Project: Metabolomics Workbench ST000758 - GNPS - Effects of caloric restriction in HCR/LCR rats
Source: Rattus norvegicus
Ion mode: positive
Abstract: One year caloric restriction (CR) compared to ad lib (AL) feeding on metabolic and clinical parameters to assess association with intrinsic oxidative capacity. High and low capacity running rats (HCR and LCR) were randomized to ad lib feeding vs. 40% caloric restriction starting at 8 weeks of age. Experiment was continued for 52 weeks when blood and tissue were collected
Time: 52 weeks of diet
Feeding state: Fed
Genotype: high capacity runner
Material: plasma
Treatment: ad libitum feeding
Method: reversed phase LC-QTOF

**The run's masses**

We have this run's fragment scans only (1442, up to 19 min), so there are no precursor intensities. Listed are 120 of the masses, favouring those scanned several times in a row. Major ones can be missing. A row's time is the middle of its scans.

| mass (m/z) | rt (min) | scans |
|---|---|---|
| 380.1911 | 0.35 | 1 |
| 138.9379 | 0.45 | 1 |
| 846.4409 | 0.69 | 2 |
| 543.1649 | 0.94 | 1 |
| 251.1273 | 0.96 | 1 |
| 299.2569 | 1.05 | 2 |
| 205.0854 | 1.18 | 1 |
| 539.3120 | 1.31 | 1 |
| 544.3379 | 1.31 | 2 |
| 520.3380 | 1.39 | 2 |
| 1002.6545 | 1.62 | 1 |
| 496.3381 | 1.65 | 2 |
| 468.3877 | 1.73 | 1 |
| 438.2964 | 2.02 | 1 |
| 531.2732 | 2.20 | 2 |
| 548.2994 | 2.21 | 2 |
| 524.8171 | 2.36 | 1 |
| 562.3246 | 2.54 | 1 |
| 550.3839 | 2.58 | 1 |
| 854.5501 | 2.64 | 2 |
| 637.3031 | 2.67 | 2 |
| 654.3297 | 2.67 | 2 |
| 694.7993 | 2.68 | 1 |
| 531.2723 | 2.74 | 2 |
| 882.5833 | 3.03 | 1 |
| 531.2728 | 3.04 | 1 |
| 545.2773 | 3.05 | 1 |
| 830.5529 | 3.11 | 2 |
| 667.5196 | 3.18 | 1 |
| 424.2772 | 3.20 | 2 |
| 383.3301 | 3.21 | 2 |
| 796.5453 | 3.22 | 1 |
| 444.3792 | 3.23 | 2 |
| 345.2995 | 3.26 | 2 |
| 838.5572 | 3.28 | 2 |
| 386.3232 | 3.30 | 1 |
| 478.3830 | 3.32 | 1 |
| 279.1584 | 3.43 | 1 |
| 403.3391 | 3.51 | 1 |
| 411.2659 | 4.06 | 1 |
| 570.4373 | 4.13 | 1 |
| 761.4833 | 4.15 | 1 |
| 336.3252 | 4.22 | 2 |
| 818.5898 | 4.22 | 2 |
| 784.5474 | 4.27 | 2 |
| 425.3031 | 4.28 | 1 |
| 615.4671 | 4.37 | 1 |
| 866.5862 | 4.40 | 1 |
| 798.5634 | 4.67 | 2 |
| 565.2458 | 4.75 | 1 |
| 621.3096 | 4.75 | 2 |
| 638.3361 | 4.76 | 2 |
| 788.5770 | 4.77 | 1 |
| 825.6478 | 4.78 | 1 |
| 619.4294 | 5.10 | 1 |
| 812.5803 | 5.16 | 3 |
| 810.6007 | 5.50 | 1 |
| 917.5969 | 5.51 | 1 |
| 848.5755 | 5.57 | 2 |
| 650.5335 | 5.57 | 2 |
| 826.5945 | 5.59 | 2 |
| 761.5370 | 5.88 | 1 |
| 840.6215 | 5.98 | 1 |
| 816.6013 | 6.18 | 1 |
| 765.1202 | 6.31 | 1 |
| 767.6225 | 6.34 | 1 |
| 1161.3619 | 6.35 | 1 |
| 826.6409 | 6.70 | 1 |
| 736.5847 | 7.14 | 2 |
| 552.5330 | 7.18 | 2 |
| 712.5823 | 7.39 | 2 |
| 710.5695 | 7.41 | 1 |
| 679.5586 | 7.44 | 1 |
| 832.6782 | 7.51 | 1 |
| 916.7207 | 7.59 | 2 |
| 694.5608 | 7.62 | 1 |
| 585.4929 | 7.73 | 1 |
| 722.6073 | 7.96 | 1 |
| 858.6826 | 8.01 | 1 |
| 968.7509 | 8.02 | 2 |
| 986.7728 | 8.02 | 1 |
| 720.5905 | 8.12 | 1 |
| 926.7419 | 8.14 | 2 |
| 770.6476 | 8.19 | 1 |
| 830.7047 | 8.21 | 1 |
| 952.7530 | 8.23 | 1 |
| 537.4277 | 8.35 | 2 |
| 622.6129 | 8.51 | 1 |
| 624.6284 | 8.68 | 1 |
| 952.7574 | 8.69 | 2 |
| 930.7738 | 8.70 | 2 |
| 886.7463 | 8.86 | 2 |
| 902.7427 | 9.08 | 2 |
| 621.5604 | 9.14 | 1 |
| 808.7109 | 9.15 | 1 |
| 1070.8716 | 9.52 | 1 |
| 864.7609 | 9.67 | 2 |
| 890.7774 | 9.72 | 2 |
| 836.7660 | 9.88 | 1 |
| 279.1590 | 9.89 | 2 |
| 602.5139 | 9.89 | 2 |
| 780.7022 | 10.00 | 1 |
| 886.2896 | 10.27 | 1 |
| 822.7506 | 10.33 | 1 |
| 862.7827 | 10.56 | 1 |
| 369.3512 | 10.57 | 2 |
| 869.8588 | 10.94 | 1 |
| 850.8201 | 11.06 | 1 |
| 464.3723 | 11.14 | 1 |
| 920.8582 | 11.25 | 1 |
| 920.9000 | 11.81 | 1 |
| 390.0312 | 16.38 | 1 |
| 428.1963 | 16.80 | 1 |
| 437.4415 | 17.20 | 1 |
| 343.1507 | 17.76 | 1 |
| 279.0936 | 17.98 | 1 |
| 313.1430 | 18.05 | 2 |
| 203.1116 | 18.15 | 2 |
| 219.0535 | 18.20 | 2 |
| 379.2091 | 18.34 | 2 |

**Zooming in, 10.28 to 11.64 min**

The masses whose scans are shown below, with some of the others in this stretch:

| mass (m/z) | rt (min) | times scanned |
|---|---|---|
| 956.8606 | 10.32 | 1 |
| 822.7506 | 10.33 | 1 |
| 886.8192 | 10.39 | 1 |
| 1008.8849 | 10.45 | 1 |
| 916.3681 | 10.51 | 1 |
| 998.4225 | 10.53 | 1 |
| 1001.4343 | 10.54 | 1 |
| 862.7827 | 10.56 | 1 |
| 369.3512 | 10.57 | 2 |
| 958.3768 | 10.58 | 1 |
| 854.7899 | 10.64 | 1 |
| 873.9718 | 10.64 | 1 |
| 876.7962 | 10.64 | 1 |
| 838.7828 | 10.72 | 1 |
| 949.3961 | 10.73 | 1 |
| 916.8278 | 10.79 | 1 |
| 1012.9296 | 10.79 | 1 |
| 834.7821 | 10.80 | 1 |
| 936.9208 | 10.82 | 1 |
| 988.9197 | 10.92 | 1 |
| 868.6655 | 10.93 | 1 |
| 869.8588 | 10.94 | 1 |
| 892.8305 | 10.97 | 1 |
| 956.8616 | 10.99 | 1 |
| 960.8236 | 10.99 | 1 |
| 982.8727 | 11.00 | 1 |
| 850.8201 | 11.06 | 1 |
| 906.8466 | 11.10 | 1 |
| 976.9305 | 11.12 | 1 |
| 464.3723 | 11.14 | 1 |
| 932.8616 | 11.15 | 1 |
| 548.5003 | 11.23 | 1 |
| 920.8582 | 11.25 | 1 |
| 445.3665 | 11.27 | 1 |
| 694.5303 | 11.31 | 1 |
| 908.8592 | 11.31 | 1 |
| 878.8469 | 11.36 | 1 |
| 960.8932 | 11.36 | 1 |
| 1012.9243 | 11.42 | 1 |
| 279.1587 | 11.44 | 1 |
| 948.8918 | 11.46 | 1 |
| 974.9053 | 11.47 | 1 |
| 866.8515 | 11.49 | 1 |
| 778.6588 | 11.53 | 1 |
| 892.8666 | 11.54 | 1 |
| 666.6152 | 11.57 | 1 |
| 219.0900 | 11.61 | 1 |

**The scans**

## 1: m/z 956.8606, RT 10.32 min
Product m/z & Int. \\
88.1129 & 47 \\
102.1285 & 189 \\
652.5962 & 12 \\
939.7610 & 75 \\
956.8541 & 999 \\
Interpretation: By mass alone: 102.1285 C6H16N+, 88.1129 C5H14N+.

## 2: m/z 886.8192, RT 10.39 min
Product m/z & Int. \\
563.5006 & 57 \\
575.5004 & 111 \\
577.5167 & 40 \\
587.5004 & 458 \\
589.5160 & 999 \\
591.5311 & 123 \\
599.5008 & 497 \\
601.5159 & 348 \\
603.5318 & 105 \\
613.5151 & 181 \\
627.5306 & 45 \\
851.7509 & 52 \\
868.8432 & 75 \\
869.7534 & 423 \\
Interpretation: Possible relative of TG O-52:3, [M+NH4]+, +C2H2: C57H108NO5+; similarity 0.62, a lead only.

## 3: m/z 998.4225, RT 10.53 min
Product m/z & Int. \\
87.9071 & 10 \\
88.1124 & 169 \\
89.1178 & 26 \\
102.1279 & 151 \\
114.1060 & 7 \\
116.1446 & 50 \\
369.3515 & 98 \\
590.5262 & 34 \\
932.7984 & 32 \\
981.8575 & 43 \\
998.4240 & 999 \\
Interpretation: By mass alone: 102.1279 C6H16N+, 88.1124 C5H14N+.

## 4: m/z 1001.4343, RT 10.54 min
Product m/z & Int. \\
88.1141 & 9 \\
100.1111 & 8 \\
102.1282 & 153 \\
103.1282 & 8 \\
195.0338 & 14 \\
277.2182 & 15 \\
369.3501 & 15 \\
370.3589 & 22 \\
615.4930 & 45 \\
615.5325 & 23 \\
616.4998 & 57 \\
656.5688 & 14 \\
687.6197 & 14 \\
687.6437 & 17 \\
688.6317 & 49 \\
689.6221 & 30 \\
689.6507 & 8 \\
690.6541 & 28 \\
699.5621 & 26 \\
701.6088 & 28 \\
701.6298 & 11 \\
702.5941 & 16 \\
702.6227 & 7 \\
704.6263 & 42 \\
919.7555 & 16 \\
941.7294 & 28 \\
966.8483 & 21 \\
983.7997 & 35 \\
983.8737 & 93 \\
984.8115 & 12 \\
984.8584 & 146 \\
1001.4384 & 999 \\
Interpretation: By mass alone: 102.1282 C6H16N+, 100.1111 C6H14N+.

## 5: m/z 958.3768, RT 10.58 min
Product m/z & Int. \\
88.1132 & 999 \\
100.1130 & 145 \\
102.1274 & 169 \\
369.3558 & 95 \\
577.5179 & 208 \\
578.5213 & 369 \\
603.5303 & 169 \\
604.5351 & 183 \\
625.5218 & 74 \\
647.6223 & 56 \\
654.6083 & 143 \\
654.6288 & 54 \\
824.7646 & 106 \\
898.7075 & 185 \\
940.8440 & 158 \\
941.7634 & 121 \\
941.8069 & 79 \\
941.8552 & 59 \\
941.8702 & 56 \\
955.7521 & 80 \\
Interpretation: By mass alone: 102.1274 C6H16N+, 100.1130 C6H14N+.

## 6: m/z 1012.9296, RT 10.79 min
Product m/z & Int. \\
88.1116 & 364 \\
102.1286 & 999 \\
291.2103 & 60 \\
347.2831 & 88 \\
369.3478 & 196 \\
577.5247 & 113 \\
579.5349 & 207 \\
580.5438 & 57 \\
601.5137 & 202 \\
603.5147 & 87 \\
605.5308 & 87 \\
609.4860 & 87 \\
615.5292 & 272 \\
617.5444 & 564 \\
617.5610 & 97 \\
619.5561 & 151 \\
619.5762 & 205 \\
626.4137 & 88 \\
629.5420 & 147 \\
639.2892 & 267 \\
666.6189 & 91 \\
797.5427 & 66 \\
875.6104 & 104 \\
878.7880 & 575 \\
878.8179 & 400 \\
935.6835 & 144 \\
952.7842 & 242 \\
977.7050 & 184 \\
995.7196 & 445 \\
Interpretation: By mass alone: 102.1286 C6H16N+, 88.1116 C5H14N+.

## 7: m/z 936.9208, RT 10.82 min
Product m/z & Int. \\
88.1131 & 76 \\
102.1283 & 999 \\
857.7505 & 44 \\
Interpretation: By mass alone: 102.1283 C6H16N+, 88.1131 C5H14N+.

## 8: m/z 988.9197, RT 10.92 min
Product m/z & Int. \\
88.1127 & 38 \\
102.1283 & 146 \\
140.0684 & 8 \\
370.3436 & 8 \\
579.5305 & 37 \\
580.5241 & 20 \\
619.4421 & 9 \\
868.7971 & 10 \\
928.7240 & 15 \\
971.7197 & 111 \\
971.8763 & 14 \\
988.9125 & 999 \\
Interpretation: By mass alone: 102.1283 C6H16N+, 88.1127 C5H14N+.

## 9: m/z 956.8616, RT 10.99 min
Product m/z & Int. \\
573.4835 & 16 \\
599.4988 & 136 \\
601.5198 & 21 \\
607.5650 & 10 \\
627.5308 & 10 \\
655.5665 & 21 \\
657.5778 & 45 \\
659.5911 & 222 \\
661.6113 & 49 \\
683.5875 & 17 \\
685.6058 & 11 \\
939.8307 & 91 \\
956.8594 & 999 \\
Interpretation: Peaks explained: 661.6113 C43H81O4+, 657.5778 C43H77O4+, 655.5665 C43H75O4+. Composition C61H114NO6+; not identified further.

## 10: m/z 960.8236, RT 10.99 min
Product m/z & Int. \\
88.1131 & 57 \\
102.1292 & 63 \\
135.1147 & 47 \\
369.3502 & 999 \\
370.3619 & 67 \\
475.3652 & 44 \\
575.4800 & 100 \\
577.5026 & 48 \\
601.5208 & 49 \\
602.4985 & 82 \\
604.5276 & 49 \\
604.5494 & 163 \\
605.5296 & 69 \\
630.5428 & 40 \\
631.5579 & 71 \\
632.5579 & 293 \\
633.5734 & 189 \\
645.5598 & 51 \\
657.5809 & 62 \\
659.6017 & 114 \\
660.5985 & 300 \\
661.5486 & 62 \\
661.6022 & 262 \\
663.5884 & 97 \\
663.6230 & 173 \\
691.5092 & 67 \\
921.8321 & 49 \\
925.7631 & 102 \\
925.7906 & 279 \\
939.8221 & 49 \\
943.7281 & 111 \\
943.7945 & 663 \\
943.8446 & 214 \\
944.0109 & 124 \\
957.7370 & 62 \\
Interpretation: Neutral losses: H2O + NH3 to 925.7906. Tentative composition C57H111NNaO8+. This ion alone may not settle the call. Confidence 0.68.

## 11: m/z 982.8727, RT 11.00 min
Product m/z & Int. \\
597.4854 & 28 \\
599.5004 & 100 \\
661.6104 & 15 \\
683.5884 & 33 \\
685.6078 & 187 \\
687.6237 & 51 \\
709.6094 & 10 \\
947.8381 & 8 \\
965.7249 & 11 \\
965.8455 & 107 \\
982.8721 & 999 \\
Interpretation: Neutral losses: NH3 to 965.8455. Assigned ions: 709.6094 C47H81O4+, 661.6104 C43H81O4+, 599.5004 C39H67O4+, 597.4854 C39H65O4+. Composition C63H116NO6+; not identified further.

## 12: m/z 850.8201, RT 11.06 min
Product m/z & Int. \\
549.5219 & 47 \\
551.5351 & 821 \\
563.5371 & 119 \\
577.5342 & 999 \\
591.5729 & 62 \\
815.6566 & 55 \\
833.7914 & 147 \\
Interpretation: Composition C54H108NO5+; not identified further. This scan alone may not settle the call.

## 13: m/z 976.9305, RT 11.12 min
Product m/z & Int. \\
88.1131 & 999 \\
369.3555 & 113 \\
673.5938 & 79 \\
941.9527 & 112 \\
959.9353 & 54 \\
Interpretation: Tentative composition C62H122NO6+. This scan alone may not settle the call. Confidence 0.78.

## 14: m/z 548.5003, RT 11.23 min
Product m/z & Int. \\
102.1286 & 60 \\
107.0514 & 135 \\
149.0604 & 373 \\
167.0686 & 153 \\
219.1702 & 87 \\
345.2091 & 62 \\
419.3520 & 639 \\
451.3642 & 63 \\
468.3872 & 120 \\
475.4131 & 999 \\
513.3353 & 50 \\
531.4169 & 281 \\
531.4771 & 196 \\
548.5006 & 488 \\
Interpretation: Neutral losses: NH3 to 531.4771. Peaks explained: 475.4131 C31H55O3+, 419.3520 C27H47O3+, 149.0604 C9H9O2+. Likely Irganox 1076, CCCCCCCCCCCCCCCCCCOC(=O)CCc1cc(C(C)(C)C)c(O)c(C(C)(C)C)c1 or a close isomer (C35H62O3, [M+NH4]+). Confidence 0.85. Likely class: Fatty Acyls.
Ranked candidates for C35H62O3 [M+NH4]+:
0.38 Irganox 1076, CCCCCCCCCCCCCCCCCCOC(=O)CCc1cc(C(C)(C)C)c(O)c(C(C)(C)C)c1
0.03 octadecyl 3-(2,3-ditert-butyl-4-hydroxyphenyl)propanoate, CCCCCCCCCCCCCCCCCCOC(=O)CCc1ccc(O)c(C(C)(C)C)c1C(C)(C)C
0.59 something else

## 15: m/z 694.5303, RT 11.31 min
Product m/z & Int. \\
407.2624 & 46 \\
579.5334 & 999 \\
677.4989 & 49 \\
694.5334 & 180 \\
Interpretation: Composition C37H77NO8P+; not identified further.

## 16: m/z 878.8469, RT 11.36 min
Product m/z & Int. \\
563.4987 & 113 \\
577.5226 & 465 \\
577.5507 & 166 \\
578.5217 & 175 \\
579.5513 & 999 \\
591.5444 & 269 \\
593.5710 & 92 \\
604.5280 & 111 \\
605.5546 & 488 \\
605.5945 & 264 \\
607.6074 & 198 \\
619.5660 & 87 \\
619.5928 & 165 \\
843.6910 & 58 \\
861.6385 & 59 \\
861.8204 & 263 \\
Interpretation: Neutral losses: NH3 to 861.8204. Tentative composition C56H112NO5+. This scan alone may not settle the call.

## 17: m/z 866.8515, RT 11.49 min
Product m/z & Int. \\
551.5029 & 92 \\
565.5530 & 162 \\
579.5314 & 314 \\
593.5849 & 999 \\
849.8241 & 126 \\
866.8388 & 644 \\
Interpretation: Assigned product ions: 593.5849 C39H77O3+, 565.5530 C37H73O3+. Tentative composition C55H112NO5+.

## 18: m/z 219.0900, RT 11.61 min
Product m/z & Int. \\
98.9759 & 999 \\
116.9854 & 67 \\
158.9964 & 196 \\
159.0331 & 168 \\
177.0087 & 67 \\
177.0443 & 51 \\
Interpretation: Likely metal adduct ion. Confidence 0.71.

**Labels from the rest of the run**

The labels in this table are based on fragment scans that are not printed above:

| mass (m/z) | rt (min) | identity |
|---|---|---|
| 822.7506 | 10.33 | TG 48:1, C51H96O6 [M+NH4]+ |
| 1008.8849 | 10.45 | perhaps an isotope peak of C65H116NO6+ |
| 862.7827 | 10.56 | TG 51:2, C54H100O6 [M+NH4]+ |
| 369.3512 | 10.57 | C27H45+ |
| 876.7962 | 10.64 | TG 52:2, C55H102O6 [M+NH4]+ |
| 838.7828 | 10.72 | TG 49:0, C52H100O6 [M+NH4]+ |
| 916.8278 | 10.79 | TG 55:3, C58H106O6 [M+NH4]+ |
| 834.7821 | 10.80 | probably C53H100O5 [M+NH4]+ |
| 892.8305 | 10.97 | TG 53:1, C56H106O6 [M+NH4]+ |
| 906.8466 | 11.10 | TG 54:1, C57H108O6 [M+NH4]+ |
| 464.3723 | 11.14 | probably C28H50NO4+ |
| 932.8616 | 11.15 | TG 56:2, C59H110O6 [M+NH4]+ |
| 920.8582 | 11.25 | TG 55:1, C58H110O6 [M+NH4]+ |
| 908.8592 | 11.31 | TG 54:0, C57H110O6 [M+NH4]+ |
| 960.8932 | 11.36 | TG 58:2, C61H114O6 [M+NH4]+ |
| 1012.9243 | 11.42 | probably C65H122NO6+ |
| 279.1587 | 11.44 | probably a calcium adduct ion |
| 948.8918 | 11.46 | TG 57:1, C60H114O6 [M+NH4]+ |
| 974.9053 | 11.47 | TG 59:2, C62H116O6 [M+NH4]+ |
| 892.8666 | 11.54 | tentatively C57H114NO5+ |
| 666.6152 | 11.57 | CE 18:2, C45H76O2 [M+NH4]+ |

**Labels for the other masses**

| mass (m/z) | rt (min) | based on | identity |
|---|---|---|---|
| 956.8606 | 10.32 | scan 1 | unassigned |
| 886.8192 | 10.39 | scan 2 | unassigned |
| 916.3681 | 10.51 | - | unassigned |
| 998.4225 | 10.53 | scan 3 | unassigned |
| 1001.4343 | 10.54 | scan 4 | unassigned |
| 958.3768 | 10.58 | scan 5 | unassigned |
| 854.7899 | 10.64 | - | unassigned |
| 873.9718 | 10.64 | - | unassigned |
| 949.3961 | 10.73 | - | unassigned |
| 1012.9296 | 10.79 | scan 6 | unassigned |
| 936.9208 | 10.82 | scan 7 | unassigned |
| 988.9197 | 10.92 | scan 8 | unassigned |
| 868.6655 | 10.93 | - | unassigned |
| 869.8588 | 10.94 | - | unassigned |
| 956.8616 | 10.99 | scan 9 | probably C61H114NO6+ |
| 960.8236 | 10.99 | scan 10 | tentatively C57H111NNaO8+ |
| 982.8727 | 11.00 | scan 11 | probably C63H116NO6+ |
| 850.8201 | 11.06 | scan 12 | probably C54H108NO5+ |
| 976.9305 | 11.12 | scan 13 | tentatively C62H122NO6+ |
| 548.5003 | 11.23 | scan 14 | likely Irganox 1076 or an isomer, C35H62O3 [M+NH4]+, usually a lab contaminant |
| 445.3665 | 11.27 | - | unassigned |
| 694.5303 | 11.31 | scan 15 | probably C37H77NO8P+ |
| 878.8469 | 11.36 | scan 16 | tentatively C56H112NO5+ |
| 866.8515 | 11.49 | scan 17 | tentatively C55H112NO5+ |
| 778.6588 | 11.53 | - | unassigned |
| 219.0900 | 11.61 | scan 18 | probably a metal adduct ion |